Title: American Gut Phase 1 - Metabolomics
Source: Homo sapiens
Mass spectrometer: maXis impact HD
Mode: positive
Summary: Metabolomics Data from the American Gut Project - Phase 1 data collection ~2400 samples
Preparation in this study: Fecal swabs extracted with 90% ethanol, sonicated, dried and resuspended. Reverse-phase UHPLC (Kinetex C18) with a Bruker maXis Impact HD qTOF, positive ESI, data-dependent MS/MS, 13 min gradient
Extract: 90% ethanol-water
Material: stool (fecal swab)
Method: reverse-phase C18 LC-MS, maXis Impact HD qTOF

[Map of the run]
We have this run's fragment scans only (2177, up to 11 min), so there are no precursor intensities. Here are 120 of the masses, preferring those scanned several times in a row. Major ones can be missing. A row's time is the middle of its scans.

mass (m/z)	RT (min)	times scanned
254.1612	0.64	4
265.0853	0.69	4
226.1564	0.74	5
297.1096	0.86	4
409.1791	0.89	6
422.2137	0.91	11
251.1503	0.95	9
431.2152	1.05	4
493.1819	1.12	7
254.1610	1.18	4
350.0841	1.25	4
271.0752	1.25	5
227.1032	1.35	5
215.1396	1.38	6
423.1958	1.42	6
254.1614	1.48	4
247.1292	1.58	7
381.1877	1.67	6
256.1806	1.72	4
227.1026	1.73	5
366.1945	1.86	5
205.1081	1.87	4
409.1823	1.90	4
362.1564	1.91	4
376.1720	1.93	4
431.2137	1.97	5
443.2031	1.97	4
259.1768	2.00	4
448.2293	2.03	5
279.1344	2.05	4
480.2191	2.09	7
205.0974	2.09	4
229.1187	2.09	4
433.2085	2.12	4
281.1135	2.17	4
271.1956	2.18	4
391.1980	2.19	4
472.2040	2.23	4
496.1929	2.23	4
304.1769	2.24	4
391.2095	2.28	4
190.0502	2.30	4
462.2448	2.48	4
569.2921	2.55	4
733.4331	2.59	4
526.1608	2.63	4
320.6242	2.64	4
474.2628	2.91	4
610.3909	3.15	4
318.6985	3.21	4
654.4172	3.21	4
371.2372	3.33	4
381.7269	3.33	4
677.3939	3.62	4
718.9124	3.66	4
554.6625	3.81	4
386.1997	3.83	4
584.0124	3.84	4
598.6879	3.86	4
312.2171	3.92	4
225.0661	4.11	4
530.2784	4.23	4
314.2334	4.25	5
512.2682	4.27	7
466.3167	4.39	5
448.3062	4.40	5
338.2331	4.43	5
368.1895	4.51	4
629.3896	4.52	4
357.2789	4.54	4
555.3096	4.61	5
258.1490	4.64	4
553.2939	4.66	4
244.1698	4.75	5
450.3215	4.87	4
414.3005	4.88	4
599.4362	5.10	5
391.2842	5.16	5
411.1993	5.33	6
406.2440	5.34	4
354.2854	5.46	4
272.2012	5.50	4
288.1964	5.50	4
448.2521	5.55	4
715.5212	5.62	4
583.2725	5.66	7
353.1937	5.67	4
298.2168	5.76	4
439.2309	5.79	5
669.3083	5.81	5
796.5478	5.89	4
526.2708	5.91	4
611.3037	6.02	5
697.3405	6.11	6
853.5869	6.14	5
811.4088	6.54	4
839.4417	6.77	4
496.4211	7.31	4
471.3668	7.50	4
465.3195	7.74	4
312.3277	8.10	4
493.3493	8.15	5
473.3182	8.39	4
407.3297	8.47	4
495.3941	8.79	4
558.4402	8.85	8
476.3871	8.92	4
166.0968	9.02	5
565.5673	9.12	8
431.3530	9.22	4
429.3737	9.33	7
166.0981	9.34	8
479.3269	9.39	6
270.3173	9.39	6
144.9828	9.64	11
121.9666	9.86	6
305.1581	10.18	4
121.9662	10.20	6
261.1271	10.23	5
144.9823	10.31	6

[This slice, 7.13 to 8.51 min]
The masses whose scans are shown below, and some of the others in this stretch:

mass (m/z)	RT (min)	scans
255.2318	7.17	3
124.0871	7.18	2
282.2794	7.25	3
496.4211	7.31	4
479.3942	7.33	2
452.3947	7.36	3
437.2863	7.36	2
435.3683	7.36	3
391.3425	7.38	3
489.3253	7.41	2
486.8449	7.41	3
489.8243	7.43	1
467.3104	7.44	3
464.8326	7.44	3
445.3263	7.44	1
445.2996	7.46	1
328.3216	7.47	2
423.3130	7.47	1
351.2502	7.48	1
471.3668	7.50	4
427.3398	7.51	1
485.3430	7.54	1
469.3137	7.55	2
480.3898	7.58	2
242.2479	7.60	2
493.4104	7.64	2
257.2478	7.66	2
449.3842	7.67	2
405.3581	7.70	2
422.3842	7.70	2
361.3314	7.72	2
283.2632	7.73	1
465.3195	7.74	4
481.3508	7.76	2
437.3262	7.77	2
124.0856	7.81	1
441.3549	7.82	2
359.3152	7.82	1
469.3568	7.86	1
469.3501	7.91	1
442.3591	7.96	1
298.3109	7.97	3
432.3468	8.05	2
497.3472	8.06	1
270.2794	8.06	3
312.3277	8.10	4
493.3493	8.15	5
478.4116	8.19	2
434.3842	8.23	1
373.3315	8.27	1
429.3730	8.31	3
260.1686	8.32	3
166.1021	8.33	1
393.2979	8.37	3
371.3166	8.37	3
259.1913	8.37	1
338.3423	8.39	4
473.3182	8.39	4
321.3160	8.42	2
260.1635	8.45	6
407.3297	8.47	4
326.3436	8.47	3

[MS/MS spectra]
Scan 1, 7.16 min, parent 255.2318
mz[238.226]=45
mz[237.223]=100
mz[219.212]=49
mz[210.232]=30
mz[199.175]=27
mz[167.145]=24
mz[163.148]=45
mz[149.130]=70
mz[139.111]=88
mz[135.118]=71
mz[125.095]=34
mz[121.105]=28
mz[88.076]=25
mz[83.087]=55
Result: Ion formula C16H31O2+; adduct and structure open. Much of the strong signal is not assigned to this ion.

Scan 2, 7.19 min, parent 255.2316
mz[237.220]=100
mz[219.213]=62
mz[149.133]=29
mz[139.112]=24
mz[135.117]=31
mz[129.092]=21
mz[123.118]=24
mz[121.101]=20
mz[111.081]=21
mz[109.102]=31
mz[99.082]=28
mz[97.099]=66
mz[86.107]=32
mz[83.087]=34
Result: Ion formula C16H31O2+; adduct and structure open.

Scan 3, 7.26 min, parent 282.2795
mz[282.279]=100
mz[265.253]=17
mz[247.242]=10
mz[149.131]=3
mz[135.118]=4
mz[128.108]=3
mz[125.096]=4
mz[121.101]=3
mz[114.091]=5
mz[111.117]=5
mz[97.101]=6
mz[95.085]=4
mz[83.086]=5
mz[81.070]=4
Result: Tentatively the lipid FA 18:1 amide (C18H35NO, [M+H]+). (p = 0.52).
Peak formulas, by exact mass: 282.279 C18H36NO+ (precursor) | 265.253 C18H33O+ | 247.242 C18H31+ | 135.118 C10H15+ | 128.108 C7H14NO+ | 125.096 C8H13O+ | 121.101 C9H13+ | 114.091 C6H12NO+ | 111.117 C8H15+ | 97.101 C7H13+ | 95.085 C7H11+ | 83.086 C6H11+ | 81.070 C6H9+

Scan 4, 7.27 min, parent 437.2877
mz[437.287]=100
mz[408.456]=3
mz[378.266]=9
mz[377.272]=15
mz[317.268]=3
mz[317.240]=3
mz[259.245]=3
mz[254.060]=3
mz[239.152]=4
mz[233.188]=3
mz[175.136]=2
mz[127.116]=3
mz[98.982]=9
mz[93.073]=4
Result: Ion formula C23H42NaO6+; adduct and structure open. A better scan would help confirm this.

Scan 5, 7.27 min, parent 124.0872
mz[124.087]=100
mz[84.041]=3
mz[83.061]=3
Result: Ion formula C6H10N3+; adduct and structure open. (p = 0.98). Likely class: Diazines. A better scan would help confirm this.
Peak formulas, by exact mass: 124.087 C6H10N3+ (precursor) | 83.061 C4H7N2+

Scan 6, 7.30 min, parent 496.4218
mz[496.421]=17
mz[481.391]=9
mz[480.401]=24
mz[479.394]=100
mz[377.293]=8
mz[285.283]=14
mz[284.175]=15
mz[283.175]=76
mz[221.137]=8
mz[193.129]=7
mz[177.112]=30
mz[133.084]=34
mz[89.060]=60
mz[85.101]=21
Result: Tentatively 3,6,9,12,15,18-Hexaoxadotriacontan-1-ol, CCCCCCCCCCCCCCOCCOCCOCCOCCOCCOCCO or a related isomer (C26H54O7, [M+NH4]+). (p = 0.63). Likely class: Organooxygen compounds.
Peak formulas, by exact mass: 496.421 C26H58NO7+ (precursor) | 479.394 C26H55O7+ | 283.175 C12H27O7+ | 85.101 C6H13+

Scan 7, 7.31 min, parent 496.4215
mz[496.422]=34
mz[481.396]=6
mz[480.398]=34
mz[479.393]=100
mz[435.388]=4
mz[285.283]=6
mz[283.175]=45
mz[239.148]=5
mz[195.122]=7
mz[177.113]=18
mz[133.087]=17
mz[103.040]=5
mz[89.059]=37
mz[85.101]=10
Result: Ion formula C26H58NO7+; adduct and structure open.

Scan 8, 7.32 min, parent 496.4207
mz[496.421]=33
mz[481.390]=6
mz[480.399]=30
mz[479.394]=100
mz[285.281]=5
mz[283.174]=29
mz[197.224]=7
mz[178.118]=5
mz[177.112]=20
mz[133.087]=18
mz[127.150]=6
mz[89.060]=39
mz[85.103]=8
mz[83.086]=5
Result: Ion C26H58NO7+, likely [M+NH4]+ of C26H54O7; structure open. A better scan would help confirm this. (p = 0.70).
Peak formulas, by exact mass: 496.421 C26H58NO7+ (precursor) | 479.394 C26H55O7+ | 83.086 C6H11+
Chance of each structure for C26H54O7 [M+NH4]+: 29% 3,6,9,12,15,18-Hexaoxadotriacontan-1-ol, CCCCCCCCCCCCCCOCCOCCOCCOCCOCCOCCO | 71% other

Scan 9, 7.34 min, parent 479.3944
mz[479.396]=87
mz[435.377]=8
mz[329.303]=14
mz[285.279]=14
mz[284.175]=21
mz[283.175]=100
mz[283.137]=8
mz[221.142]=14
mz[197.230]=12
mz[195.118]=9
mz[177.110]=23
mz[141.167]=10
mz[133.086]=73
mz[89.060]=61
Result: Comes out with scan 6, and together they fit one molecule, C26H54O7, as [M+NH4]+ there and [M+H]+ here. So this ion is probably C26H55O7+.
Peak formulas, by exact mass: 479.396 C26H55O7+ (precursor) | 285.279 C18H37O2+ | 283.175 C12H27O7+
Chance of each structure for C26H54O7 [M+H]+: 31% 3,6,9,12,15,18-Hexaoxadotriacontan-1-ol, CCCCCCCCCCCCCCOCCOCCOCCOCCOCCOCCO | 4% CCCCCCCCCCCCCCC(O)COCCOCCOCCOCCOCCO | 4% CC(C)(C)OCCCCCCCCCCCCOCCOCCOCCOCCOCCO | 4% CCCCCCCCCCCCCCOCOCCCOCCOCCOCCOCCO | 3% CCCCCCCCCCOCCOCCOCCOCCOCCOCCCCCCO | 54% other

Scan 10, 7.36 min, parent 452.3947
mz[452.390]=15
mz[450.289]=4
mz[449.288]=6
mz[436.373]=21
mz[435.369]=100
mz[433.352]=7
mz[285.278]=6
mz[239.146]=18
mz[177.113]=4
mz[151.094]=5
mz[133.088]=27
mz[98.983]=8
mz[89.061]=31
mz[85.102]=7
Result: Ion C24H54NO6+, likely [M+NH4]+ of C24H50O6; structure open. (p = 0.93). Likely class: Organooxygen compounds. A better scan would help confirm this.
Peak formulas, by exact mass: 435.369 C24H51O6+ | 85.102 C6H13+
Chance of each structure for C24H50O6 [M+NH4]+: 47% CCCCCCCCCCCCCCOCCOCCOCCOCCOCCO | 53% other

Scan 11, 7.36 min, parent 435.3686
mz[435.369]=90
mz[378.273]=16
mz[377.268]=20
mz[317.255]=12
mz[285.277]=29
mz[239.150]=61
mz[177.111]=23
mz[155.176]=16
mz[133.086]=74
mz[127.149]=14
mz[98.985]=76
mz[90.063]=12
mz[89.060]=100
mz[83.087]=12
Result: Comes out with scan 10, and the two masses fit one molecule, C24H50O6, as [M+NH4]+ there and [M+H]+ here. The ion is then C24H51O6+.
Peak formulas, by exact mass: 435.369 C24H51O6+ (precursor) | 239.150 C10H23O6+ | 127.149 C9H19+
Chance of each structure for C24H50O6 [M+H]+: 34% CCCCCCCCCCCCCCOCCOCCOCCOCCOCCO | 17% CCCCCCCCOCCOCCOCCOCCOCCOCCCCCC | 4% CCCCCCCOCCOCCOCCOCCOCCOCCCCCCC | 3% CCCCCCCCCCOCCOCCOCCOCCOCCOCCCC | 42% other

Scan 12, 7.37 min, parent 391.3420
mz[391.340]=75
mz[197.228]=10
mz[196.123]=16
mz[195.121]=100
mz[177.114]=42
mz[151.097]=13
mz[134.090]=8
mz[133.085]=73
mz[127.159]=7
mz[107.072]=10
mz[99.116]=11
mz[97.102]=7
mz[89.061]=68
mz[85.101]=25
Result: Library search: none. No formula scored well. Low-mass fragments fit 151.097 C6H15O4+, 85.101 C6H13+.

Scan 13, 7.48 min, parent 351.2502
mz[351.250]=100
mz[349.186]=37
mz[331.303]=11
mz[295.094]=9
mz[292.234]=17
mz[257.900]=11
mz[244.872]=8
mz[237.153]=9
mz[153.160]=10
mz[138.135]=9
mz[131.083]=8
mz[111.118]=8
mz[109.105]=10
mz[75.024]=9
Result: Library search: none. No formula scored well. Low-mass fragments fit 111.118 C8H15+.

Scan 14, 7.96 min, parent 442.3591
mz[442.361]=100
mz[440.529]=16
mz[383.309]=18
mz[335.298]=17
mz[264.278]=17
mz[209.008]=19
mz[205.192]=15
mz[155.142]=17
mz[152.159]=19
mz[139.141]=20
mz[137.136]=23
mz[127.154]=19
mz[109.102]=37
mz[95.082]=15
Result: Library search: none. No formula scored well. Low-mass fragments fit 109.102 C8H13+.

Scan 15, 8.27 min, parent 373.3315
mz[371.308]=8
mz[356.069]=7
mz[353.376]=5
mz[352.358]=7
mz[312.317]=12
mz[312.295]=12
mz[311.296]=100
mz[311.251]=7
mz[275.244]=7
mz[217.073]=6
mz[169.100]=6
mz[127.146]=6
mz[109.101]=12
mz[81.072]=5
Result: Ion C22H45O4+, likely [M+H]+ of C22H44O4; structure open. (p = 0.92).
Peak formulas, by exact mass: 311.296 C20H39O2+ | 109.101 C8H13+
Chance of each structure for C22H44O4 [M+H]+: 38% 2-(2-hydroxyethoxy)ethyl octadecanoate, CCCCCCCCCCCCCCCCCC(=O)OCCOCCO | 8% 2-(2-hydroxyethoxy)ethyl 16-methylheptadecanoate, CC(C)CCCCCCCCCCCCCCC(=O)OCCOCCO | 4% 2-(2-hydroxyethoxy)ethyl 2-octyldecanoate, CCCCCCCCC(CCCCCCCC)C(=O)OCCOCCO | 50% other

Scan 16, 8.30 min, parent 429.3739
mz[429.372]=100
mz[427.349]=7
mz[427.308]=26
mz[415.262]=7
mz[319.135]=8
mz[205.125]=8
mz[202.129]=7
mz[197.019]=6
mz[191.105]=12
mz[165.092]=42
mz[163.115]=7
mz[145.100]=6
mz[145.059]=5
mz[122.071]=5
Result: Ion formula C29H49O2+; adduct and structure open. A better scan would help confirm this.

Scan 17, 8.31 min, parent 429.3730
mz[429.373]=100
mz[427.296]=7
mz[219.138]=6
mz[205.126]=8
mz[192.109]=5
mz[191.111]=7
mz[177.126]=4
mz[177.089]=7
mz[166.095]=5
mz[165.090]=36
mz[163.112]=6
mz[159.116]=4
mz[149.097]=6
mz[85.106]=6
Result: Ion formula C29H49O2+; adduct and structure open.

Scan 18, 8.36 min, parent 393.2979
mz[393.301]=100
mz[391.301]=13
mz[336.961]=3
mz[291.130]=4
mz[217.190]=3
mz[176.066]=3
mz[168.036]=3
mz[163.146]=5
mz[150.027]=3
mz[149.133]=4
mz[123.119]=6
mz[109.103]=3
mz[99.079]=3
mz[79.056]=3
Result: Best ion formula, uncertain: C22H42NaO4+. A better scan would help confirm this.

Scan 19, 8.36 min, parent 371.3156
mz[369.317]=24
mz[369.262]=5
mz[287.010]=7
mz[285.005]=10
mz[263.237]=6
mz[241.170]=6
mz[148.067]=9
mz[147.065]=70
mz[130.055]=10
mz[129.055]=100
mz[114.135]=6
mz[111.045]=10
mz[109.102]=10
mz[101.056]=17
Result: Ion formula C22H43O4+; adduct and structure open. A better scan would help confirm this. (p = 0.96).
Peak formulas, by exact mass: 147.065 C6H11O4+ | 129.055 C6H9O3+ | 111.045 C6H7O2+ | 109.102 C8H13+

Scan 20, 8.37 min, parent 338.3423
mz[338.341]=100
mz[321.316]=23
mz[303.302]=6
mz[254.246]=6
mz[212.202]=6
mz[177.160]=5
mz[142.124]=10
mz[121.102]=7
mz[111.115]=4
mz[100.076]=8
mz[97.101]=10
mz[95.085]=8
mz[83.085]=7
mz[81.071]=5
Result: Probably FA 22:1 amide, C22H43NO, as [M+H]+. (p = 0.89).
Peak formulas, by exact mass: 338.341 C22H44NO+ (precursor) | 321.316 C22H41O+ | 212.202 C13H26NO+ | 142.124 C8H16NO+ | 121.102 C9H13+ | 100.076 C5H10NO+ | 97.101 C7H13+ | 95.085 C7H11+ | 83.085 C6H11+

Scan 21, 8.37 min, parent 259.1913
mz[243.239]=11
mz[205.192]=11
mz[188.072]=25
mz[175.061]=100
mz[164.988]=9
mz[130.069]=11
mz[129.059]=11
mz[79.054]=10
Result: Best ion formula, uncertain: C14H27O4+. May be an in-source fragment. Much of the strong signal is not assigned to this ion.

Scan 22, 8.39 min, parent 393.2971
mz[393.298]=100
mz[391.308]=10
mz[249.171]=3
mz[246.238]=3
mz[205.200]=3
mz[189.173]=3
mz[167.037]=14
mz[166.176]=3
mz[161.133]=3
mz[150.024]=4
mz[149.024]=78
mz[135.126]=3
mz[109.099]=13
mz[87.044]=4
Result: Best ion formula, uncertain: C22H42NaO4+. A better scan would help confirm this.

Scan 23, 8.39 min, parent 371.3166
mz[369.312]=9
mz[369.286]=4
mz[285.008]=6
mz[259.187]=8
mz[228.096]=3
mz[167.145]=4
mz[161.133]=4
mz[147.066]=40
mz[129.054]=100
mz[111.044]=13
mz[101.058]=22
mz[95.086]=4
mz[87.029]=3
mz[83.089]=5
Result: Ion formula C22H43O4+; adduct and structure open. A better scan would help confirm this. (p = 0.95).
Peak formulas, by exact mass: 147.066 C6H11O4+ | 129.054 C6H9O3+ | 111.044 C6H7O2+ | 95.086 C7H11+

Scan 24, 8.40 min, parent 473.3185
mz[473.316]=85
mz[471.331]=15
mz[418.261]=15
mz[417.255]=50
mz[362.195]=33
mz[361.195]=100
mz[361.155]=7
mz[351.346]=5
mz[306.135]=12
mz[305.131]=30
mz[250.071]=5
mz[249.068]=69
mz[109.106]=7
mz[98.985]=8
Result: Ion formula C29H46O3P+; adduct and structure open. A better scan would help confirm this.

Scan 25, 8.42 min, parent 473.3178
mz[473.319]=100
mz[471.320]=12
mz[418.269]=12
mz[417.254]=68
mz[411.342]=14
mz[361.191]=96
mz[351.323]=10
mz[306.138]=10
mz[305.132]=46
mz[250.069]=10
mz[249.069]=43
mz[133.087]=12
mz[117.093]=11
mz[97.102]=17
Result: Ion formula C29H46O3P+; adduct and structure open. A better scan would help confirm this.

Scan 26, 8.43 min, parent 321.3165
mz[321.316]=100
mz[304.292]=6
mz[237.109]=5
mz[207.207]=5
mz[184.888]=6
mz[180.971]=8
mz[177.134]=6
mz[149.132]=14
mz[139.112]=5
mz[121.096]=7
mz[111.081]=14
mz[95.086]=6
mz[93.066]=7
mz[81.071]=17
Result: Comes out with scan 20, and together they fit one molecule, C22H43NO, as [M+H]+ there and [M+H-NH3]+ here. So this ion is probably C22H41O+.

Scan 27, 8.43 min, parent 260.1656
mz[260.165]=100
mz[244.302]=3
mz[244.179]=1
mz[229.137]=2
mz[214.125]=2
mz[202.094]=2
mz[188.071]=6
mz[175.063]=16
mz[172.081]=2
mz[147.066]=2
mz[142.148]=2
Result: Ion C16H22NO2+, likely [M+H]+ of C16H21NO2; structure open. (p = 0.86). Likely class: Quinolines and derivatives. A better scan would help confirm this.
Peak formulas, by exact mass: 260.165 C16H22NO2+ (precursor) | 188.071 C11H10NO2+ | 175.063 C10H9NO2+•
Chance of each structure for C16H21NO2 [M+H]+: 38% 2-heptyl-3-hydroxy-4(1H)-Quinolone, CCCCCCCc1nc2ccccc2c(O)c1O | 5% 2-heptan-2-yl-3-hydroxy-1H-quinolin-4-one, CCCCCC(C)c1[nH]c2ccccc2c(=O)c1O | 57% other

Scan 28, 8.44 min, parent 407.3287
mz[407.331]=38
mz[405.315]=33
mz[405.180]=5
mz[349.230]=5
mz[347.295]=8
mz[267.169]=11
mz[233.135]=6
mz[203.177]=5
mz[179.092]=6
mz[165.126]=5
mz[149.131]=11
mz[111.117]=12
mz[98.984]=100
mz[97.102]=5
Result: Best ion formula, uncertain: C22H48O4P+. (p = 0.79).
Peak formulas, by exact mass: 407.331 C22H48O4P+ (precursor) | 111.117 C8H15+ | 98.984 H4O4P+ | 97.102 C7H13+
Chance of each structure for C22H47O4P [M+H]+: 6% docosyl dihydrogen phosphate, CCCCCCCCCCCCCCCCCCCCCCOP(=O)(O)O | 4% bis(7-methyldecyl) hydrogen phosphate, CCCC(C)CCCCCCOP(=O)(O)OCCCCCCC(C)CCC | 3% (5-methyl-2-pentan-2-yloctyl) octan-2-yl hydrogen phosphate, CCCCCCC(C)OP(=O)(O)OCC(CCC(C)CCC)C(C)CCC | 87% other

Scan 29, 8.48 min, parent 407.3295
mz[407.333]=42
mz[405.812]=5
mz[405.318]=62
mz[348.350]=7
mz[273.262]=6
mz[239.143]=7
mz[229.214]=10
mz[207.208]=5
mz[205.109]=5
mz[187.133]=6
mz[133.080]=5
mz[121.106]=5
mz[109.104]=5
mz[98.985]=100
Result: Ion C22H48O4P+, likely [M+H]+ of C22H47O4P; structure open. A better scan would help confirm this. (p = 0.73).
Peak formulas, by exact mass: 407.333 C22H48O4P+ (precursor) | 98.985 H4O4P+
Chance of each structure for C22H47O4P [M+H]+: 5% diheptyl octyl phosphate, CCCCCCCCOP(=O)(OCCCCCCC)OCCCCCCC | 4% bis(9-methyldecyl) hydrogen phosphate, CC(C)CCCCCCCCOP(=O)(O)OCCCCCCCCC(C)C | 4% diundecyl hydrogen phosphate, CCCCCCCCCCCOP(=O)(O)OCCCCCCCCCCC | 87% other

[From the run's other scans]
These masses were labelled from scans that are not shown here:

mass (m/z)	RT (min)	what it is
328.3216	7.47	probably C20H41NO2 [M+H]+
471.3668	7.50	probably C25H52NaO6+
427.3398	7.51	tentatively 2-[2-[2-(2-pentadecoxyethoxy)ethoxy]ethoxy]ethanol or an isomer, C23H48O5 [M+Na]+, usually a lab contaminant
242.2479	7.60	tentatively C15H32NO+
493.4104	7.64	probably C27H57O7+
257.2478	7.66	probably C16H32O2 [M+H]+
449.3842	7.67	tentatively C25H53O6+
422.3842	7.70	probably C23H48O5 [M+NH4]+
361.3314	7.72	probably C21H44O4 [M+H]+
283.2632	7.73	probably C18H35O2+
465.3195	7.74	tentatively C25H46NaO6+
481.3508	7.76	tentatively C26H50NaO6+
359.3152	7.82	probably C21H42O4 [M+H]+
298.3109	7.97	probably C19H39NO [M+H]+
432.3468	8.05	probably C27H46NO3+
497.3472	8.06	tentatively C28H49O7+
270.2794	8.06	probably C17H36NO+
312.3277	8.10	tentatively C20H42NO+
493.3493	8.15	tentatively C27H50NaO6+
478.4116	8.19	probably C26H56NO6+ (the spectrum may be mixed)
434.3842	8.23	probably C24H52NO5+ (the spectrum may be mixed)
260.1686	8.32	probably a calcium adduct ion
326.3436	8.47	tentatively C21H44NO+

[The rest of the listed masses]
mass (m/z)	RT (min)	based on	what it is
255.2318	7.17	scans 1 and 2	probably C16H31O2+ (the spectrum may be mixed)
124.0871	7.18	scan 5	probably C6H10N3+
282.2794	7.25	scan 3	tentatively FA 18:1 amide, C18H35NO [M+H]+, usually a lab contaminant
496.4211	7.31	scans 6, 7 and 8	tentatively 3,6,9,12,15,18-Hexaoxadotriacontan-1-ol or an isomer, C26H54O7 [M+NH4]+, usually a lab contaminant
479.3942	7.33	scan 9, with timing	probably [M+H]+ of the molecule that gives 496.4211 (tentatively 3,6,9,12,15,18-Hexaoxadotriacontan-1-ol or an isomer), usually a lab contaminant
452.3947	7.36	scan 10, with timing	probably [M+NH4]+ of the molecule that gives 435.3683 (C24H50O6)
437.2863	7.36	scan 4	probably C23H42NaO6+
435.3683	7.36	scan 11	probably C24H50O6 [M+H]+
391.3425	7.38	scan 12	unassigned
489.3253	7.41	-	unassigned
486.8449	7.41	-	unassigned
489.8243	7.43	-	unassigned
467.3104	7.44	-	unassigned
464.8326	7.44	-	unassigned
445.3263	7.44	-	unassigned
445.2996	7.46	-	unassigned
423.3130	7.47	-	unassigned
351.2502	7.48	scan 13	unassigned
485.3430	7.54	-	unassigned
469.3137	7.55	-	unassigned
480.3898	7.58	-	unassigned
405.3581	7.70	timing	probably [M+H]+ of the molecule that gives 422.3842 (C23H48O5)
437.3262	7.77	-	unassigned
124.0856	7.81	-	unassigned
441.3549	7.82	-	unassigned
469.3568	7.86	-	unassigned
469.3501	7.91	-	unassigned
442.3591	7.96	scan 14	unassigned
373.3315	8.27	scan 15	probably C22H44O4 [M+H]+
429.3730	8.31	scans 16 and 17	probably C29H49O2+
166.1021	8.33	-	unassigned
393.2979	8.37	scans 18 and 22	tentatively C22H42NaO4+
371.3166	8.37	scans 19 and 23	probably C22H43O4+
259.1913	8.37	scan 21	tentatively C14H27O4+ (the spectrum may be mixed)
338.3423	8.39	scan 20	likely FA 22:1 amide, C22H43NO [M+H]+, usually a lab contaminant
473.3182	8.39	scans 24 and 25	probably C29H46O3P+
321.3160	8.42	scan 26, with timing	probably [M+H-NH3]+ of the molecule that gives 338.3423 (likely FA 22:1 amide), usually a lab contaminant
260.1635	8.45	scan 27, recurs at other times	probably C16H21NO2 [M+H]+ (perhaps background, or a peak's tail)
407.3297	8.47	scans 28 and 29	probably C22H47O4P [M+H]+

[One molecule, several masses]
- At 7.31 min, 2 masses probably come from one molecule, tentatively 3,6,9,12,15,18-Hexaoxadotriacontan-1-ol or an isomer (C26H54O7), usually a lab contaminant: 496.4211 [M+NH4]+ and 479.3942 [M+H]+.
- At 7.36 min, 2 masses probably come from one molecule, C24H50O6: 435.3683 [M+H]+ and 452.3947 [M+NH4]+.
- At 7.70 min, 2 masses probably come from one molecule, C23H48O5: 422.3842 [M+NH4]+ and 405.3581 [M+H]+.
- At 8.39 min, 2 masses probably come from one molecule, likely FA 22:1 amide (C22H43NO), usually a lab contaminant: 338.3423 [M+H]+ and 321.3160 [M+H-NH3]+.